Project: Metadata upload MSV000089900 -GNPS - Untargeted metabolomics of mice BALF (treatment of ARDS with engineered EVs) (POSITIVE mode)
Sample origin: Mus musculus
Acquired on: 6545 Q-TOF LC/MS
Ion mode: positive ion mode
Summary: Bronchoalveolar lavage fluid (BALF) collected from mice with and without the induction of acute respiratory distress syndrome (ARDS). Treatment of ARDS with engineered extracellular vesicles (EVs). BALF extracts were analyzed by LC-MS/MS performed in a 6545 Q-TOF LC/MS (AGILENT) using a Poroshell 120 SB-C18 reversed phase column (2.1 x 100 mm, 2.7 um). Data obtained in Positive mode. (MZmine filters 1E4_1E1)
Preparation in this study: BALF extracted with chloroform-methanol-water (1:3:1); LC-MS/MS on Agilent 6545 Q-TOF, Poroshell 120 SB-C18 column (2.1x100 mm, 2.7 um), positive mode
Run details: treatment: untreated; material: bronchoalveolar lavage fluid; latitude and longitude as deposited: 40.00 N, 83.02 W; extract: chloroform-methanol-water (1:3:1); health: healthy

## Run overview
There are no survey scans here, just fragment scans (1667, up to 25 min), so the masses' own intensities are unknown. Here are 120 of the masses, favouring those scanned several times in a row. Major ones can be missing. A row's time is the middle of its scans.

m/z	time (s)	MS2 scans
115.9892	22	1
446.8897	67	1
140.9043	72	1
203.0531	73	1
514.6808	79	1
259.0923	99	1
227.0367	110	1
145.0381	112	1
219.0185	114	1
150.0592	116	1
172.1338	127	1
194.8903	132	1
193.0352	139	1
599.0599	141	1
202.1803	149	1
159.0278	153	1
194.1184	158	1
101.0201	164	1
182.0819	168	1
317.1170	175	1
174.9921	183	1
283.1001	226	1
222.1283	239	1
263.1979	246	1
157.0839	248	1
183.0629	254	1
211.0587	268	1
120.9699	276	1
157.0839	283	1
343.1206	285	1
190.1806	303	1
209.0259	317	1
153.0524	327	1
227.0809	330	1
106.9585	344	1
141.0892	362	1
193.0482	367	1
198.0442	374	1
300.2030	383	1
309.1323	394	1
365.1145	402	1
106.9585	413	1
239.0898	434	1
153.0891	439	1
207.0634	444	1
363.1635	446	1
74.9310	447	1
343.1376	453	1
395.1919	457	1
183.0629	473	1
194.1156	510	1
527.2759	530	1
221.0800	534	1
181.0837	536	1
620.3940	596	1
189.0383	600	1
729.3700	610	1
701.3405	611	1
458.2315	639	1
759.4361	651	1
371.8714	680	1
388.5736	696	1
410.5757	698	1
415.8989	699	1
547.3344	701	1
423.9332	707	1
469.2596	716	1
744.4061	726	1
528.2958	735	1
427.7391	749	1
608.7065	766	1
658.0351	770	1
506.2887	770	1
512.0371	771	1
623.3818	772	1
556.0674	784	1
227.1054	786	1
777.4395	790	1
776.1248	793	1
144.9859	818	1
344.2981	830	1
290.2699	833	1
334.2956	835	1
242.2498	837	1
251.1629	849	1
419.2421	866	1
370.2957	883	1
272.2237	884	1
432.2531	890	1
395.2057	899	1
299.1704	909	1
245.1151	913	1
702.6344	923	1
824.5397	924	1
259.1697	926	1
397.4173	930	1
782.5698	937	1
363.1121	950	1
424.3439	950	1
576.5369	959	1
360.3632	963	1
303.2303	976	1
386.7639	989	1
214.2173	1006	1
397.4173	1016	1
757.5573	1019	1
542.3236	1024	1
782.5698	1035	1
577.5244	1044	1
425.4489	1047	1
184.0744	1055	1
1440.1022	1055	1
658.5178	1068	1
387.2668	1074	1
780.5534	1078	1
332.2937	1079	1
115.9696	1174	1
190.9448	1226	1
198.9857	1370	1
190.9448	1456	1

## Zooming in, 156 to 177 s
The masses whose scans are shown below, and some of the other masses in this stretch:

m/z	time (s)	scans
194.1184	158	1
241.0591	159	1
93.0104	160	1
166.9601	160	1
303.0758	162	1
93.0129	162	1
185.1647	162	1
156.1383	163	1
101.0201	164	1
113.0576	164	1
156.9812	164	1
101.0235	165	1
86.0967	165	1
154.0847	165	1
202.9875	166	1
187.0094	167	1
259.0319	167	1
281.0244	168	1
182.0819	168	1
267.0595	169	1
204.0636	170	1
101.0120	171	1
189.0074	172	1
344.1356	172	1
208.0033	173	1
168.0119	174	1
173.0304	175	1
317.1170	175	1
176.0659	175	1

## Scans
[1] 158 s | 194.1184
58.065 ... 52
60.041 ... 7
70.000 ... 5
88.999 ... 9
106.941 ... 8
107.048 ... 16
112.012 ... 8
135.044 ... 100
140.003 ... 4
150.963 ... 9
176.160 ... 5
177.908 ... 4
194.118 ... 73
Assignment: Likely formula C11H15NO2 ([M+H]+, ion C11H16NO2+). This scan alone may not settle the call.
Peak formulas, by exact mass: m/z 58.065 C3H8N+; m/z 107.048 C7H7O+ (loss of C4H9NO); m/z 135.044 C8H7O2+ (loss of C3H9N); m/z 194.118 C11H16NO2+ (precursor)
Ranked candidates for C11H15NO2 [M+H]+: Butyl 4-aminobenzoate, CCCCOC(=O)c1ccc(N)cc1, p=16%; 1,3-Benzodioxolylbutanamine, CCC(N)Cc1ccc2c(c1)OCO2, p=4%; something else, p=80%

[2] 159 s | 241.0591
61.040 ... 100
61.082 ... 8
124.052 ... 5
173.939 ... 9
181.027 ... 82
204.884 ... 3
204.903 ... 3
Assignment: Formula candidates: C6H14N2O6P+ 0.19.

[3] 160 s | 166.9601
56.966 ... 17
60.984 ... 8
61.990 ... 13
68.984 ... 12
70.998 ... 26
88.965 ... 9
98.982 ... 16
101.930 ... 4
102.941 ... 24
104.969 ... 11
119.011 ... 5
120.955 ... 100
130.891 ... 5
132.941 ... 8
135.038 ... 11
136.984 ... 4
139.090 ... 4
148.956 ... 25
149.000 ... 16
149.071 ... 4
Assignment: Neutral losses: CH2O2 to 120.955, H3PO4 to 68.984.

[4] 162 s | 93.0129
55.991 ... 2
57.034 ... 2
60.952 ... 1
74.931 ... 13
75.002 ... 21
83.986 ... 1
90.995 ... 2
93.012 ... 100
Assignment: Reads as inorganic or metal-containing ion. This scan alone may not settle the call.

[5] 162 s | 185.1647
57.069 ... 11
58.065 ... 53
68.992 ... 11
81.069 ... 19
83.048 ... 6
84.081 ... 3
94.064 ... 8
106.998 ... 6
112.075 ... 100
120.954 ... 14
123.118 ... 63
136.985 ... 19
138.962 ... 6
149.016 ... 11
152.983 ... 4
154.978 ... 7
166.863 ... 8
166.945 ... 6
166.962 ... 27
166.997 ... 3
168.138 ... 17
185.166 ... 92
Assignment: Ion formula C10H21N2O+; adduct and structure open. This scan alone may not settle the call.
Peak formulas, by exact mass: m/z 58.065 C3H8N+; m/z 112.075 C6H10NO+ (loss of C4H11N); m/z 123.118 C9H15+ (loss of CH6N2O); m/z 168.138 C10H18NO+ (loss of NH3); m/z 185.166 C10H21N2O+ (precursor)

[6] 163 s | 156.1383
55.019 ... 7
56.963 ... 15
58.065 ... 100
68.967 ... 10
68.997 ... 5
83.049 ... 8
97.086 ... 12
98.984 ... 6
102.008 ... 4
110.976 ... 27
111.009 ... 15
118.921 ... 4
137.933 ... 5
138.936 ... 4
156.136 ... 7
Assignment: Best ion formula, uncertain: C9H18NO+. This scan alone may not settle the call.
Peak formulas, by exact mass: m/z 55.019 C3H3O+; m/z 58.065 C3H8N+ (loss of C6H10O); m/z 83.049 C5H7O+ (loss of C4H11N)
Ranked candidates: Triacetonamine, CC1(C)CC(=O)CC(C)(C)N1 as [M+H]+, p=24%; 1,1,2,5-tetramethylpiperidin-1-ium-4-one, CC1C[N+](C)(C)C(C)CC1=O as [M]+, p=4%; something else, p=72%

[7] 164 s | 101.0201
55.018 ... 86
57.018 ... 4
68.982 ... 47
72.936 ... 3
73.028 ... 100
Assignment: Unknown.

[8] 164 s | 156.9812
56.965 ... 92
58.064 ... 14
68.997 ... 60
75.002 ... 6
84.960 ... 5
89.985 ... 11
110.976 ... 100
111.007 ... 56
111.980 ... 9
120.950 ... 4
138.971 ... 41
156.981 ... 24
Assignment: Reads as inorganic or metal-containing ion.

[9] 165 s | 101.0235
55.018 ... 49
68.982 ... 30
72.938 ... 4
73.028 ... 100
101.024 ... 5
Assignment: Ion formula C4H5O3+; adduct and structure open.
Peak formulas, by exact mass: m/z 55.018 C3H3O+ (loss of CH2O2); m/z 73.028 C3H5O2+ (loss of CO); m/z 101.024 C4H5O3+ (precursor)

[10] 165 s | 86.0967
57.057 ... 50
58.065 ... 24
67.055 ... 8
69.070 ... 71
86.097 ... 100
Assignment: Likely formula C5H11N ([M+H]+, ion C5H12N+).
Peak formulas, by exact mass: m/z 58.065 C3H8N+ (loss of C2H4); m/z 69.070 C5H9+ (loss of NH3); m/z 86.097 C5H12N+ (precursor)

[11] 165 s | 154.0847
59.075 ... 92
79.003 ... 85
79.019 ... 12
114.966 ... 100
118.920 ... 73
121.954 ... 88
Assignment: Best ion formula, uncertain: C6H13NNaO2+. This ion alone may not settle the call. Much of the strong signal is not assigned to this ion.

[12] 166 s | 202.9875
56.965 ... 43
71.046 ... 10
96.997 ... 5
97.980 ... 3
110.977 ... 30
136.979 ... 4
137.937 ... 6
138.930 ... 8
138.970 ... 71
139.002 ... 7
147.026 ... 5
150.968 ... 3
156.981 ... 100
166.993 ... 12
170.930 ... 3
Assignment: Reads as inorganic or metal-containing ion.

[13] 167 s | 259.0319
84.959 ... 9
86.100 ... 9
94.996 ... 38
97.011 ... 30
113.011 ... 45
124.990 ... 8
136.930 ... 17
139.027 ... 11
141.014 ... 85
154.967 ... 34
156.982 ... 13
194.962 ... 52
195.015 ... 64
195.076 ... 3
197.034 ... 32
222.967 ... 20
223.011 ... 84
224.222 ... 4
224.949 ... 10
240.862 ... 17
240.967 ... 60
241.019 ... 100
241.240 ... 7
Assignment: Neutral losses: 2 H2O to 223.011, CH2O2 + H2O to 195.015.

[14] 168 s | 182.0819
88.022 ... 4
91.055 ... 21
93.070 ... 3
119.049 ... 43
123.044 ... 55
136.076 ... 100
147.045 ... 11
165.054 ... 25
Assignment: Putatively Tyrosine (C9H11NO3, [M+H]+): OC(=O)C(N)Cc1ccc(O)cc1.
Peak formulas, by exact mass: m/z 91.055 C7H7+ (loss of C2H5NO3); m/z 119.049 C8H7O+ (loss of CH5NO2); m/z 123.044 C7H7O2+ (loss of C2H5NO); m/z 136.076 C8H10NO+ (loss of CH2O2); m/z 147.045 C9H7O2+ (loss of H2O + NH3); m/z 165.054 C9H9O3+ (loss of NH3)

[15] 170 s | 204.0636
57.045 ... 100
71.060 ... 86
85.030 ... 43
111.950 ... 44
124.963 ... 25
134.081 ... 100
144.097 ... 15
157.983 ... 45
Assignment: Elutes with scan 14, and together they fit one molecule, C9H11NO3, as [M+H]+ there and [M+Na]+ here. That would make the ion C9H11NNaO3+.

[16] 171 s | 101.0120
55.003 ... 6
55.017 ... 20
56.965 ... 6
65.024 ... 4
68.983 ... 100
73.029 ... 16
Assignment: Unknown.

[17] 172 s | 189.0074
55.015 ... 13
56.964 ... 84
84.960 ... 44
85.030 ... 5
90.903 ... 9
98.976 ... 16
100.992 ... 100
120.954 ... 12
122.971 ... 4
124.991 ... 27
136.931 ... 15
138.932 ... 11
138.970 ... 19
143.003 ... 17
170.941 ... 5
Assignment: Likely calcium adduct ion: CaC5H9O5+.

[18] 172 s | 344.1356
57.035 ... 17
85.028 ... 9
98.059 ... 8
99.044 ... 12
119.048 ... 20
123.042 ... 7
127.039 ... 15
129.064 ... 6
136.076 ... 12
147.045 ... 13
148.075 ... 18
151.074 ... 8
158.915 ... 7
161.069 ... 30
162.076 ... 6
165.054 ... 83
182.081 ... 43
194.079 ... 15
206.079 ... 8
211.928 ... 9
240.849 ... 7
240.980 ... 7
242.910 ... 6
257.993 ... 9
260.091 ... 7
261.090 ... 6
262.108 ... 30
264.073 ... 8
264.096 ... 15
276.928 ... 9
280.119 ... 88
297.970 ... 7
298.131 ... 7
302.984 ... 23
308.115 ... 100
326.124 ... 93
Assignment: Likely formula C15H21NO8 ([M+H]+, ion C15H22NO8+).
Peak formulas, by exact mass: m/z 98.059 C5H8NO+; m/z 99.044 C5H7O2+; m/z 127.039 C6H7O3+; m/z 136.076 C8H10NO+; m/z 147.045 C9H7O2+; m/z 148.075 C9H10NO+; m/z 162.076 C6H12NO4+; m/z 165.054 C9H9O3+; m/z 182.081 C9H12NO3+; m/z 260.091 C14H14NO4+; m/z 262.108 C14H16NO4+; m/z 264.073 C9H14NO8+ (loss of C6H8); m/z 280.119 C14H18NO5+ (loss of CH2O2 + H2O); m/z 298.131 C14H20NO6+ (loss of CH2O2); m/z 308.115 C15H18NO6+ (loss of 2 H2O); m/z 326.124 C15H20NO7+ (loss of H2O)
Ranked candidates for C15H21NO8 [M+H]+: N-(1-deoxy-fructopyranos-1-yl)-tyrosine betaine, O=C(O)C(Cc1ccc(O)cc1)NCC1(O)OCC(O)C(O)C1O, p=15%; N-Fructosyl tyrosine, O=C(O)C(Cc1ccc(O)cc1)NCC1(O)OC(CO)C(O)C1O, p=11%; O=C(O)C(Cc1ccc(O)cc1)NCC(=O)C(O)C(O)C(O)CO, p=3%; something else, p=71%

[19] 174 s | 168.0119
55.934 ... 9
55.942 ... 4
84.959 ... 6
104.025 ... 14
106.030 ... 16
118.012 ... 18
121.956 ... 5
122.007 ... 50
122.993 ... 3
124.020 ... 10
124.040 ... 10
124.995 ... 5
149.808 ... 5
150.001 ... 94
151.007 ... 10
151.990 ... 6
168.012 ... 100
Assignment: Neutral losses: H2O to 150.001, CH2O2 to 122.007. Formula candidates: C7H6NO2S+ 0.92. Top candidate: [M+H]+ of C7H5NO2S. If C7H6NO2S+: fragment formulas: 150.001 C7H4NOS+, 124.040 C6H6NO2+, 122.007 C6H4NS+, 106.030 C6H4NO+.

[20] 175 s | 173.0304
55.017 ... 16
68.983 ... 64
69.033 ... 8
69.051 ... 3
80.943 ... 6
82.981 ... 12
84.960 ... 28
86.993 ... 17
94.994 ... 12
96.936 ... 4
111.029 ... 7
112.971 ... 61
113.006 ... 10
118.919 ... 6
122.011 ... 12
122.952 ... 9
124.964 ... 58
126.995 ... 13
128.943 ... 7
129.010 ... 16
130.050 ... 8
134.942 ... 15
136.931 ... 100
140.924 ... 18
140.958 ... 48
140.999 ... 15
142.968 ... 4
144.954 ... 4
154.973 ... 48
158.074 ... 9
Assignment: Reads as inorganic or metal-containing ion.

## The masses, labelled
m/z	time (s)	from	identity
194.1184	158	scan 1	probably C11H15NO2 [M+H]+
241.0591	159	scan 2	unlabelled
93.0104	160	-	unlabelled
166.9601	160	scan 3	unlabelled
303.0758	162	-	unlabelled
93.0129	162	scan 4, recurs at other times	probably an inorganic or metal-containing ion (perhaps background, or a peak's tail)
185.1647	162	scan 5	probably C10H21N2O+
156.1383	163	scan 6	tentatively C9H18NO+
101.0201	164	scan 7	unlabelled
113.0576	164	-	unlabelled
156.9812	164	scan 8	probably an inorganic or metal-containing ion
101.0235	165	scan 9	C4H5O3+
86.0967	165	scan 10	probably C5H11N [M+H]+
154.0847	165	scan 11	tentatively C6H13NNaO2+ (the spectrum may be mixed)
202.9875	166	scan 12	probably an inorganic or metal-containing ion
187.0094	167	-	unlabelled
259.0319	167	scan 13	unlabelled
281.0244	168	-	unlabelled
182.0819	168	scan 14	putatively Tyrosine, C9H11NO3 [M+H]+
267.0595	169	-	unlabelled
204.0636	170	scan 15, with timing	probably [M+Na]+ of the molecule that gives 182.0819 (putatively Tyrosine)
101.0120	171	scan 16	unlabelled
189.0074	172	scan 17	probably a calcium adduct ion
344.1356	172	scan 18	probably C15H21NO8 [M+H]+
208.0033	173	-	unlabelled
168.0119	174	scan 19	unlabelled
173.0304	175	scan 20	probably an inorganic or metal-containing ion
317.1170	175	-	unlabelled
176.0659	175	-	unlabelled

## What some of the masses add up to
- At 168 s, 2 masses probably come from one molecule, putatively Tyrosine (C9H11NO3): 182.0819 [M+H]+ and 204.0636 [M+Na]+.